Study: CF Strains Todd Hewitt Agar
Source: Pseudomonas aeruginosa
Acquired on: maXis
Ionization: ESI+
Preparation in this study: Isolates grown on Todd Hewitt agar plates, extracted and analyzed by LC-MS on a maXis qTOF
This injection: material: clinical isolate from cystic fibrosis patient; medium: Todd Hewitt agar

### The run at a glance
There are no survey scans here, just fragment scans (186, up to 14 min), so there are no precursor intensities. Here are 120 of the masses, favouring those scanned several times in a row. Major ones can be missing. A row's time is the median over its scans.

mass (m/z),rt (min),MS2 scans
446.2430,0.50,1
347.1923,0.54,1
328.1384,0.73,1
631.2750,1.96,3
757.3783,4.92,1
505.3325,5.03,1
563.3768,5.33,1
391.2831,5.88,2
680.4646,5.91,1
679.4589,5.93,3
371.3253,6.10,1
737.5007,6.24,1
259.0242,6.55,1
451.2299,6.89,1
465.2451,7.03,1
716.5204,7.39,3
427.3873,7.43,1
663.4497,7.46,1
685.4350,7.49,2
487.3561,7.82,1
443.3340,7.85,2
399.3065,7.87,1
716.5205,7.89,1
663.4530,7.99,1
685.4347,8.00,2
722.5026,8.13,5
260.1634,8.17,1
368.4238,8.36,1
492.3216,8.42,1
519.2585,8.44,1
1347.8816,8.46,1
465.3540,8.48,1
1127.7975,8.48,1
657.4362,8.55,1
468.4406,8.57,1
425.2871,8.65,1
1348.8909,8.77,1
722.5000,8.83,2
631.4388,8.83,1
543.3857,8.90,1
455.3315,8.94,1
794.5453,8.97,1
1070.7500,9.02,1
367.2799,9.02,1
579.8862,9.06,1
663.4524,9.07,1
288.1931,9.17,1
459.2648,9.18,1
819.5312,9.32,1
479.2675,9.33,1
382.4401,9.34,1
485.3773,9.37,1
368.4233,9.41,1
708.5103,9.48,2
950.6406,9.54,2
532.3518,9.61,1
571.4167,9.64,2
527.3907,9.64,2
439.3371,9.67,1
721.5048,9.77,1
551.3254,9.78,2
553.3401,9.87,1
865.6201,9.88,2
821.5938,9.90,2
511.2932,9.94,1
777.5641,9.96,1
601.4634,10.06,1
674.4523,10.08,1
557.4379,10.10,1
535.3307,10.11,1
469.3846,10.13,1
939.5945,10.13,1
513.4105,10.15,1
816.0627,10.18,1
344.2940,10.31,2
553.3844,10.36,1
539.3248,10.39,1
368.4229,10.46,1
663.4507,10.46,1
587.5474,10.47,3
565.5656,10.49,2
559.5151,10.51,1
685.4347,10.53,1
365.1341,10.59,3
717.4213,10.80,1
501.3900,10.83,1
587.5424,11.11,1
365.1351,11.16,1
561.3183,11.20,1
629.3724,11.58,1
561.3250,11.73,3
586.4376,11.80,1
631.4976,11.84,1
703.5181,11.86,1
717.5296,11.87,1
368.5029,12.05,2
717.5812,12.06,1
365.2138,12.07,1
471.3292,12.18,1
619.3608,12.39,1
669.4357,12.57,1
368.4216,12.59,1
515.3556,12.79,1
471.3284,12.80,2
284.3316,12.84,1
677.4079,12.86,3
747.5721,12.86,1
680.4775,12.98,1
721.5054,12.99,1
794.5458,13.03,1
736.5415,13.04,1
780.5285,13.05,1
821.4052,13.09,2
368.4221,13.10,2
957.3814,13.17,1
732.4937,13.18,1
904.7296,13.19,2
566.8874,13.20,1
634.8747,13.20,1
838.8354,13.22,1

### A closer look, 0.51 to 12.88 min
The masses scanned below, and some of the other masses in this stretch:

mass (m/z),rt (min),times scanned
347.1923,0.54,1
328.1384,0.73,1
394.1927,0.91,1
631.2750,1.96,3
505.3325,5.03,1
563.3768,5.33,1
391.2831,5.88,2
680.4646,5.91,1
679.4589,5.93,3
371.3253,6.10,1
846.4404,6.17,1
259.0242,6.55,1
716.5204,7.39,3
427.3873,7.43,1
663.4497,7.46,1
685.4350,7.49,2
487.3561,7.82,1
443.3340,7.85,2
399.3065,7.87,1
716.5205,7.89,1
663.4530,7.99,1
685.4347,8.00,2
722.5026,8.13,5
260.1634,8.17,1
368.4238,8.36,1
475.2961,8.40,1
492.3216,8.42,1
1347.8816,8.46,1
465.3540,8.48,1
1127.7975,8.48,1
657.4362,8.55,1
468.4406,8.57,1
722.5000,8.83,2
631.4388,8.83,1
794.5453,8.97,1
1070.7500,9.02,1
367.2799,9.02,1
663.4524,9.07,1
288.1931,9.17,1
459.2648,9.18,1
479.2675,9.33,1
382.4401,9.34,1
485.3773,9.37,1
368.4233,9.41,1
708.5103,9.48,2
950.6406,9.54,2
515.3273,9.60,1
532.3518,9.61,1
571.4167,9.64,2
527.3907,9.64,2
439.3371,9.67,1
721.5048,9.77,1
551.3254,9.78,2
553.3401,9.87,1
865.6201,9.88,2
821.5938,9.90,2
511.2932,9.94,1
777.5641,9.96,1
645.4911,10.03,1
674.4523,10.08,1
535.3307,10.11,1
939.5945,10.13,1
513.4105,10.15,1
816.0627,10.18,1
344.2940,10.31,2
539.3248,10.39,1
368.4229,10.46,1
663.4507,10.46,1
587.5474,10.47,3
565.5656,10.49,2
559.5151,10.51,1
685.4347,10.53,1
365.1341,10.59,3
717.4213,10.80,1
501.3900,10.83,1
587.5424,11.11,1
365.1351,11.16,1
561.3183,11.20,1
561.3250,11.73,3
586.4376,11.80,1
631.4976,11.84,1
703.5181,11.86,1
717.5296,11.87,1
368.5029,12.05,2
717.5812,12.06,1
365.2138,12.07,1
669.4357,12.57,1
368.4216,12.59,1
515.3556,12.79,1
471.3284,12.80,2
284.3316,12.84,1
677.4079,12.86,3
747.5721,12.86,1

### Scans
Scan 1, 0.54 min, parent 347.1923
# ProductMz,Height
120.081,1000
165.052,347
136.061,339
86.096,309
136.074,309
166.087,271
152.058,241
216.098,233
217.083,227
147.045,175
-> Ion formula probably C14H27N4O6+. The call may need more than this one scan.
Peak formulas, by exact mass: 86.096 = C5H12N+; 120.081 = C8H10N+; 136.061 = C4H10NO4+; 136.074 = C8H10NO+; 216.098 = C8H14N3O4+; 217.083 = C8H13N2O5+

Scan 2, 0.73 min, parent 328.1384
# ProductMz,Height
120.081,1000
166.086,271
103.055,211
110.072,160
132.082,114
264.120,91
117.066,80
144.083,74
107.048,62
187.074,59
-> Ion formula probably C15H22NO7+.
Peak formulas, by exact mass: 103.055 = C8H7+; 107.048 = C7H7O+; 120.081 = C8H10N+; 166.086 = C9H12NO2+; 187.074 = C12H11O2+; 264.120 = C14H18NO4+ (loss of CH2O2 + H2O)

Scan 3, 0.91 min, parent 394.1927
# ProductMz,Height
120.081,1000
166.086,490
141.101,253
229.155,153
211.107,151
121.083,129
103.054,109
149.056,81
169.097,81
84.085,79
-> Small ions: 120.081 C8H10N+. No formula scored well. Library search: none.

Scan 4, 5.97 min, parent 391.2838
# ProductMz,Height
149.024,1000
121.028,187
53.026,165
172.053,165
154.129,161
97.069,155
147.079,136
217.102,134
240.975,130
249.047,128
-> Ion formula probably C24H39O4+. Much of the strong signal is not assigned to this ion.

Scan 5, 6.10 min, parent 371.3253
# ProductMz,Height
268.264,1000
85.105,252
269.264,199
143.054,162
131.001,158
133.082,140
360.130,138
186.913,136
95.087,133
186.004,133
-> Ion formula C21H43N2O3+; adduct and structure open. This scan alone may not settle the call. Much of the strong signal is not assigned to this ion.

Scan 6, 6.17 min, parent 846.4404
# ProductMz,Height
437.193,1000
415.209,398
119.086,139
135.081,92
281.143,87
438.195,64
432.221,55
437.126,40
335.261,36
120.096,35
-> Ion formula probably C48H64NO12+. Another ion of the same compound would help confirm this.
Peak formulas, by exact mass: 119.086 = C9H11+; 135.081 = C9H11O+; 415.209 = C24H31O6+; 432.221 = C20H34NO9+; 437.193 = C26H29O6+

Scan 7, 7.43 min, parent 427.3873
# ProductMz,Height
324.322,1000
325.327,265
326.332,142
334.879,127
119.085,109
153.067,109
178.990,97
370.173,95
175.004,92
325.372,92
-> Ion formula C25H51N2O3+; adduct and structure open. This scan alone may not settle the call. Much of the strong signal is not assigned to this ion.

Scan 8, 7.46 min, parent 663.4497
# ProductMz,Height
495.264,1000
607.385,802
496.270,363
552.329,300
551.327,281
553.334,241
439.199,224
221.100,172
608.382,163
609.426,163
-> Ion formula probably C42H64O4P+.

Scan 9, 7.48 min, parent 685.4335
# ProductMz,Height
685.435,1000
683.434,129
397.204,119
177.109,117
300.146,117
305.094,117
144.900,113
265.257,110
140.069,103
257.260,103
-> Ion formula probably C42H63NaO4P+. Another ion of the same compound would help confirm this.

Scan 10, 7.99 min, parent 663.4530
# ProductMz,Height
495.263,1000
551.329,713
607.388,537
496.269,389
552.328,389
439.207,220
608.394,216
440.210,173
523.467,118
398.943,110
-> C42H63O4P, [M+H]+: Tris(2,4-di-tert-butylphenyl)phosphate or an isomer (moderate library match). CC(C)(C)c1ccc(OP(=O)(Oc2ccc(C(C)(C)C)cc2C(C)(C)C)Oc2ccc(C(C)(C)C)cc2C(C)(C)C)c(C(C)(C)C)c1. (Organic phosphoric acids and derivatives).
Peak formulas, by exact mass: 495.263 = C30H40O4P+; 551.329 = C34H48O4P+; 607.388 = C38H56O4P+ (loss of C4H8)

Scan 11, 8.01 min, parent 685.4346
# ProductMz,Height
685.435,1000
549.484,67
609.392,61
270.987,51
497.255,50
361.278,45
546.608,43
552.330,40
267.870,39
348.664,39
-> Elutes with scan 10, and the two masses fit one molecule, C42H63O4P, as [M+H]+ there and [M+Na]+ here. The ion is then C42H63NaO4P+.

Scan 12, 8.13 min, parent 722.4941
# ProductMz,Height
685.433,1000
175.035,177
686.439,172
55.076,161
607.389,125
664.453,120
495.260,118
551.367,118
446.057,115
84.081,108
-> Small ions: 84.081 C5H10N+. No formula scored well. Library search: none.

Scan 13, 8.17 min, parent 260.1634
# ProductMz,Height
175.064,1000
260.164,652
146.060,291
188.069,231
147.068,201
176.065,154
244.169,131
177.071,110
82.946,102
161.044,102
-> Ion formula C16H22NO2+; adduct and structure open.

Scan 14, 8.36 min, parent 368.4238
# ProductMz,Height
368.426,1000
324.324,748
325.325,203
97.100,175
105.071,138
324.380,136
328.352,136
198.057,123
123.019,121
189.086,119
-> Ion formula probably C25H54N+. This scan alone may not settle the call. Much of the strong signal is not assigned to this ion.

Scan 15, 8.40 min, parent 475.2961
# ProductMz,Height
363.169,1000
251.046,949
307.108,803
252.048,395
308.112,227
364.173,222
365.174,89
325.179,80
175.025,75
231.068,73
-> Ion formula probably C28H44O4P+. This scan alone may not settle the call.
Candidates for C28H43O4P [M+H]+, with the chance of each: 0.15 bis(4-tert-butylphenyl) 2-ethylhexyl phosphate, CCCCC(CC)COP(=O)(Oc1ccc(C(C)(C)C)cc1)Oc1ccc(C(C)(C)C)cc1; 0.13 CC(C)(C)CC(C)(C)c1ccc(OP(=O)(O)Oc2ccc(C(C)(C)CC(C)(C)C)cc2)cc1; 0.07 bis(2,4-ditert-butylphenyl) hydrogen phosphate, CC(C)(C)c1ccc(OP(=O)(O)Oc2ccc(C(C)(C)C)cc2C(C)(C)C)c(C(C)(C)C)c1; 0.04 bis(4-octylphenyl) hydrogen phosphate, CCCCCCCCc1ccc(OP(=O)(O)Oc2ccc(CCCCCCCC)cc2)cc1; 0.61 other
Peak formulas, by exact mass: 307.108 = C16H20O4P+; 363.169 = C20H28O4P+

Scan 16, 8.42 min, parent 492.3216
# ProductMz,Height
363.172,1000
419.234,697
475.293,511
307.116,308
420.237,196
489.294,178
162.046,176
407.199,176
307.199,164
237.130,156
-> Ion formula probably C30H42N3O3+. This scan alone may not settle the call.
Peak formulas, by exact mass: 307.199 = C17H27N2O3+; 363.172 = C22H23N2O3+; 419.234 = C26H31N2O3+ (loss of C4H11N); 475.293 = C30H39N2O3+ (loss of NH3)

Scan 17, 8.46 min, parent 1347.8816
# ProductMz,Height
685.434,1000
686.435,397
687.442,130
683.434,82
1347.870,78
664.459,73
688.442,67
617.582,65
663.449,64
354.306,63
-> Ion formula probably C84H126NaO8P2+. Another ion of the same compound would help confirm this. Much of the strong signal is not assigned to this ion.

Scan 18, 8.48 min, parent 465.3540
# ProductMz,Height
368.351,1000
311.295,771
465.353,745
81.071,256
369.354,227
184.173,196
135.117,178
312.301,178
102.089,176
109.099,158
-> Small ions: 135.117 C10H15+, 81.071 C6H9+. No formula scored well. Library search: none.

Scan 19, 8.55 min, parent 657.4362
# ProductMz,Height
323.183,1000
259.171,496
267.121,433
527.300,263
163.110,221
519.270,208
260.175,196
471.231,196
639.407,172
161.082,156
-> Ion formula probably C39H61O8+. This scan alone may not settle the call.

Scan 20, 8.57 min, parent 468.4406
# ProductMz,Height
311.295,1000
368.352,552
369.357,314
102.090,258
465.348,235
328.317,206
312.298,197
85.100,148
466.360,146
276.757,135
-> Ion formula probably C29H58NO3+.
Peak formulas, by exact mass: 85.100 = C6H13+; 102.090 = C5H12NO+; 311.295 = C20H39O2+; 328.317 = C20H42NO2+; 368.352 = C23H46NO2+

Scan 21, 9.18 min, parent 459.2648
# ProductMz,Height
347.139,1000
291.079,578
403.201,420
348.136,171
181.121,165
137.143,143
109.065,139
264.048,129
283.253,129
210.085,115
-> Losses from the precursor: C4H8 to 403.201. Small ions: 109.065 C7H9O+. No formula scored well. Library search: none.

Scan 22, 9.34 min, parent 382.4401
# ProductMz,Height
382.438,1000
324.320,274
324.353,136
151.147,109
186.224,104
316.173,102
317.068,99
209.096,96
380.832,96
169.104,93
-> Ion formula probably C26H56N+.

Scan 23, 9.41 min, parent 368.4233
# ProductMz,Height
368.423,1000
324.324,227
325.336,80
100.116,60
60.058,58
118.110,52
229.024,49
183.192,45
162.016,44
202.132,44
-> Ion formula probably C25H54N+. This scan alone may not settle the call.

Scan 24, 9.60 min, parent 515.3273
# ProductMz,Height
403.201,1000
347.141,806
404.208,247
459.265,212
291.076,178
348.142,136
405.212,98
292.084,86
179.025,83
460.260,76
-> Ion C31H48O4P+, likely [M+H]+ of C31H47O4P; structure open.
Candidates for C31H47O4P [M+H]+, with the chance of each: 0.06 CC(=O)CP(=O)(Oc1ccc(C(C)(C)C)cc1C(C)(C)C)Oc1ccc(C(C)(C)C)cc1C(C)(C)C (in silico); 0.06 CC(C)(C)c1cc2c(c(C(C)(C)C)c1)OP(=O)(O)Oc1c(cc(C(C)(C)C)cc1C(C)(C)C)CCC2; 0.88 other
Peak formulas, by exact mass: 291.076 = C15H16O4P+; 347.141 = C19H24O4P+; 403.201 = C23H32O4P+; 459.265 = C27H40O4P+ (loss of C4H8)

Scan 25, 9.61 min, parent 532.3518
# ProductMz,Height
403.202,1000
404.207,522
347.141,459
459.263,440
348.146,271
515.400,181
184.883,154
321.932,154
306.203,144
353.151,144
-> Comes out with scan 24, and together they fit one molecule, C31H47O4P, as [M+H]+ there and [M+NH4]+ here. The ion is then C31H51NO4P+.

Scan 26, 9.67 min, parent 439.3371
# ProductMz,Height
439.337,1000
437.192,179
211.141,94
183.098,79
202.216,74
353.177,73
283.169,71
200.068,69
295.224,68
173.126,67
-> Ion formula probably C24H48NaO5+. Another ion of the same compound would help confirm this.

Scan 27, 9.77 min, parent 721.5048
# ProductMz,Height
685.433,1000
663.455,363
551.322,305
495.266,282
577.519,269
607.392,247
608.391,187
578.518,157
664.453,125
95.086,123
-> Ion formula probably C44H70N2O4P+. Another ion of the same compound would help confirm this.
Peak formulas, by exact mass: 95.086 = C7H11+; 495.266 = C30H40O4P+; 551.322 = C34H48O4P+; 663.455 = C42H64O4P+ (loss of C2H6N2)

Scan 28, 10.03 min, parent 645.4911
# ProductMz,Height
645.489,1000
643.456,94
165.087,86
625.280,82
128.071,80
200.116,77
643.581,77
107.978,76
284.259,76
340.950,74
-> Ion formula probably C34H70NaO9+. Another ion of the same compound would help confirm this.

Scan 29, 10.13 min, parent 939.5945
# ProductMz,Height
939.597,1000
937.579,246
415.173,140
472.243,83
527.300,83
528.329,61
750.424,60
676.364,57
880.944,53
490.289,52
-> Ion formula probably C56H84NaO10+. Another ion of the same compound would help confirm this.

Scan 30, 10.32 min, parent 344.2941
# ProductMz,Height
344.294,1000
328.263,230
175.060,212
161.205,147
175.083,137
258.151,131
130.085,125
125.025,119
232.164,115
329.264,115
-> Ion formula probably C23H38NO+.

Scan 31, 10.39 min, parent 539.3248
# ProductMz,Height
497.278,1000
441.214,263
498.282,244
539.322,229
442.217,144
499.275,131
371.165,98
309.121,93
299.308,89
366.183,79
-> Ion C31H49NaO4P+, likely [M+Na]+ of C31H49O4P; structure open. Likely class: Organic phosphoric acids and derivatives. Another ion of the same compound would help confirm this.
Peak formulas, by exact mass: 309.121 = C14H23NaO4P+; 441.214 = C24H35NaO4P+ (loss of C7H14); 497.278 = C28H43NaO4P+ (loss of C3H6)

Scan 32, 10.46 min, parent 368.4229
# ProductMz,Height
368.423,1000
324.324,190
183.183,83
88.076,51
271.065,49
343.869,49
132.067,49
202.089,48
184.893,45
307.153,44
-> Ion formula probably C25H54N+. This scan alone may not settle the call.

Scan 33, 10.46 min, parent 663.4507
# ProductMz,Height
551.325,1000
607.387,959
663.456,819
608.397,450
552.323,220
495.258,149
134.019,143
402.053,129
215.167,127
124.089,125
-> Ion C42H64O4P+, likely [M+H]+ of C42H63O4P; structure open. Likely class: Organic phosphoric acids and derivatives.
Candidates for C42H63O4P [M+H]+, with the chance of each: 0.32 Tris(2,4-di-tert-butylphenyl)phosphate, CC(C)(C)c1ccc(OP(=O)(Oc2ccc(C(C)(C)C)cc2C(C)(C)C)Oc2ccc(C(C)(C)C)cc2C(C)(C)C)c(C(C)(C)C)c1; 0.68 other
Peak formulas, by exact mass: 551.325 = C34H48O4P+; 607.387 = C38H56O4P+ (loss of C4H8); 663.456 = precursor

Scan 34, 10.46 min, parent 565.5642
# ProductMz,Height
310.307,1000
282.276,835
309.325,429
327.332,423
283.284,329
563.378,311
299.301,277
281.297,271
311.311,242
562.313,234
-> Ion formula probably C36H73N2O2+. Much of the strong signal is not assigned to this ion.

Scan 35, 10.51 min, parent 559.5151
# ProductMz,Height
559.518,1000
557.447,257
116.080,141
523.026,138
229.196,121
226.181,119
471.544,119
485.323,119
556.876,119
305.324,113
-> Ion formula probably C34H68N2NaO2+. Another ion of the same compound would help confirm this.

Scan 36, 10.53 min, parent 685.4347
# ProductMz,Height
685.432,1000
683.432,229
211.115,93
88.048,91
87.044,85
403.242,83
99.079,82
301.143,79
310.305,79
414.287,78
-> Appears at about the same time as scan 33, and together they fit one molecule, C42H63O4P, as [M+H]+ there and [M+Na]+ here. So this ion is probably C42H63NaO4P+.

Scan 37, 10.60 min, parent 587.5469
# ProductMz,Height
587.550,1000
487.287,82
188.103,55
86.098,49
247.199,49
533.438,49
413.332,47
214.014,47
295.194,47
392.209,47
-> Ion formula C36H72N2NaO2+; adduct and structure open. Another ion of the same compound would help confirm this.

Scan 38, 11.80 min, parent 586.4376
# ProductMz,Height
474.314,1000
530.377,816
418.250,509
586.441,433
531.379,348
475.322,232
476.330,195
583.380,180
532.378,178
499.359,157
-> Ion formula probably C38H56N3O2+. This scan alone may not settle the call.
Peak formulas, by exact mass: 418.250 = C26H32N3O2+; 474.314 = C30H40N3O2+; 476.330 = C35H42N+; 499.359 = C35H47O2+ (loss of C3H9N3); 530.377 = C34H48N3O2+ (loss of C4H8); 586.441 = precursor

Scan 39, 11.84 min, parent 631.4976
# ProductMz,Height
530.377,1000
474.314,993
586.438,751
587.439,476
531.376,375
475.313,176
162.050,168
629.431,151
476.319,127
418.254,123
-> Losses from the precursor: C2H7N to 586.438. No formula scored well. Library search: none.

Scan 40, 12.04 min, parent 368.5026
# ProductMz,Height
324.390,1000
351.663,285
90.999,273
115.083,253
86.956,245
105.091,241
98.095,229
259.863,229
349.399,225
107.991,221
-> Small ions: 105.091 C5H13O2+, 98.095 C6H12N+. No formula scored well. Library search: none.

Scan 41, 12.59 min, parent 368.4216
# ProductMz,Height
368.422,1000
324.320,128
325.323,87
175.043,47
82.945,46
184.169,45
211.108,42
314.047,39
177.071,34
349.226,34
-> Ion formula probably C25H54N+. This scan alone may not settle the call.

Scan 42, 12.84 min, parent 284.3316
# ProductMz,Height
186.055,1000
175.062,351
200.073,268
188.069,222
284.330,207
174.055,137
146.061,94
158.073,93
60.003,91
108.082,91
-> No formula scored well. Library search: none.

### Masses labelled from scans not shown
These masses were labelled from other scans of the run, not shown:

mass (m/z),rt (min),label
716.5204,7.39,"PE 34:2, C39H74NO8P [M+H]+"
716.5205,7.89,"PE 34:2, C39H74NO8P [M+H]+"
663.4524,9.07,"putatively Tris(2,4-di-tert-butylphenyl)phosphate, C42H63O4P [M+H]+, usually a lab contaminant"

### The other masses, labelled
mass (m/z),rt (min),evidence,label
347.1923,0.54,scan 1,tentatively C14H27N4O6+
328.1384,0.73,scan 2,tentatively C15H22NO7+
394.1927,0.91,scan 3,unassigned
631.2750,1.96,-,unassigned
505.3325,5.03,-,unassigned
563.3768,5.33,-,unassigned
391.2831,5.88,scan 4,tentatively C24H39O4+ (the spectrum may be mixed)
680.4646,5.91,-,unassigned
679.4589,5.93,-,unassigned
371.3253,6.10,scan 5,probably C21H43N2O3+ (the spectrum may be mixed)
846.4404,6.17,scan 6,tentatively C48H64NO12+
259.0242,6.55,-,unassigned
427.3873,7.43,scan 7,probably C25H51N2O3+ (the spectrum may be mixed)
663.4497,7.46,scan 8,tentatively C42H64O4P+
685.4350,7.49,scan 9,tentatively C42H63NaO4P+
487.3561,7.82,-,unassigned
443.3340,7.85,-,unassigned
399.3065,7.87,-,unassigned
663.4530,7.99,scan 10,"tentatively Tris(2,4-di-tert-butylphenyl)phosphate or an isomer, C42H63O4P [M+H]+, usually a lab contaminant"
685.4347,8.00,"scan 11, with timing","probably [M+Na]+ of the molecule that gives 663.4530 (tentatively Tris(2,4-di-tert-butylphenyl)phosphate or an isomer), usually a lab contaminant"
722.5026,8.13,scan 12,unassigned
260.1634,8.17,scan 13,probably C16H22NO2+
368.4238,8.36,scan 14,tentatively C25H54N+ (the spectrum may be mixed)
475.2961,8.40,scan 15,tentatively C28H44O4P+
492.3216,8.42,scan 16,tentatively C30H42N3O3+
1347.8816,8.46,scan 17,tentatively C84H126NaO8P2+ (the spectrum may be mixed)
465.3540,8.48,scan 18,unassigned
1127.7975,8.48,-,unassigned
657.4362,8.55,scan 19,tentatively C39H61O8+
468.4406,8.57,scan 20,tentatively C29H58NO3+
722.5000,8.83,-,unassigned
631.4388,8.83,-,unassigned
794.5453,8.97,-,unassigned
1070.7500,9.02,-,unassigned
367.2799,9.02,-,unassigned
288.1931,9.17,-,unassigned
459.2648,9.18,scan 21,unassigned
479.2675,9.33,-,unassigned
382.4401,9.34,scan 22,tentatively C26H56N+
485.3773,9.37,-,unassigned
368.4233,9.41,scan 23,tentatively C25H54N+
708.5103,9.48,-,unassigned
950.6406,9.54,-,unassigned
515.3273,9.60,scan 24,probably C31H47O4P [M+H]+
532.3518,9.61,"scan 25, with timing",probably [M+NH4]+ of the molecule that gives 515.3273 (C31H47O4P)
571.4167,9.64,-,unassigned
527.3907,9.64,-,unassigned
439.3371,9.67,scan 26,tentatively C24H48NaO5+
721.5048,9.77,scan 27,tentatively C44H70N2O4P+
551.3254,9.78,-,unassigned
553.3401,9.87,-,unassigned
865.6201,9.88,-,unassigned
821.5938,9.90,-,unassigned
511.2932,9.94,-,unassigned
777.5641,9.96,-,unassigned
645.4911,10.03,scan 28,"tentatively C34H70NaO9+, in a PEG-type series, so probably a contaminant"
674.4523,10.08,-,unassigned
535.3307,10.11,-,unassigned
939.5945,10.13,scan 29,tentatively C56H84NaO10+
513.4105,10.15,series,"probably an ethoxylated polymer, in a series 44.026 Da apart in neutral mass"
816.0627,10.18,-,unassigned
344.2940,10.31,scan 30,tentatively C23H38NO+
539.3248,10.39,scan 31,probably C31H49O4P [M+Na]+
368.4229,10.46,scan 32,tentatively C25H54N+
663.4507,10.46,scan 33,probably C42H63O4P [M+H]+
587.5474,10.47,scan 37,probably C36H72N2NaO2+
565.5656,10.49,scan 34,tentatively C36H73N2O2+ (the spectrum may be mixed)
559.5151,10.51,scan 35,tentatively C34H68N2NaO2+
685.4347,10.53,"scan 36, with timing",probably [M+Na]+ of the molecule that gives 663.4507 (C42H63O4P)
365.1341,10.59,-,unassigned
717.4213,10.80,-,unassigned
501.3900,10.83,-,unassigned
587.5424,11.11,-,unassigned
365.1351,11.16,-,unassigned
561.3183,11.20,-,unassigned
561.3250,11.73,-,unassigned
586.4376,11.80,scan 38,tentatively C38H56N3O2+
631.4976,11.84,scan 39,unassigned
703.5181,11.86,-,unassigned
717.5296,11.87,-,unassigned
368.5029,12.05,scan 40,unassigned
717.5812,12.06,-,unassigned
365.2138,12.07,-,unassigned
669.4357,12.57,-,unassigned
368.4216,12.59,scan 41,tentatively C25H54N+
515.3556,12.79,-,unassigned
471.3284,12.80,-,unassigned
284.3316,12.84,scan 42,unassigned
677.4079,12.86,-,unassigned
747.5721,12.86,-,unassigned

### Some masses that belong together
- At 7.99 min, 2 masses probably come from one molecule, tentatively Tris(2,4-di-tert-butylphenyl)phosphate or an isomer (C42H63O4P), usually a lab contaminant: 663.4530 [M+H]+ and 685.4347 [M+Na]+.
- At 9.60 min, 2 masses probably come from one molecule, C31H47O4P: 515.3273 [M+H]+ and 532.3518 [M+NH4]+.
- At 10.46 min, 2 masses probably come from one molecule, C42H63O4P: 663.4507 [M+H]+ and 685.4347 [M+Na]+.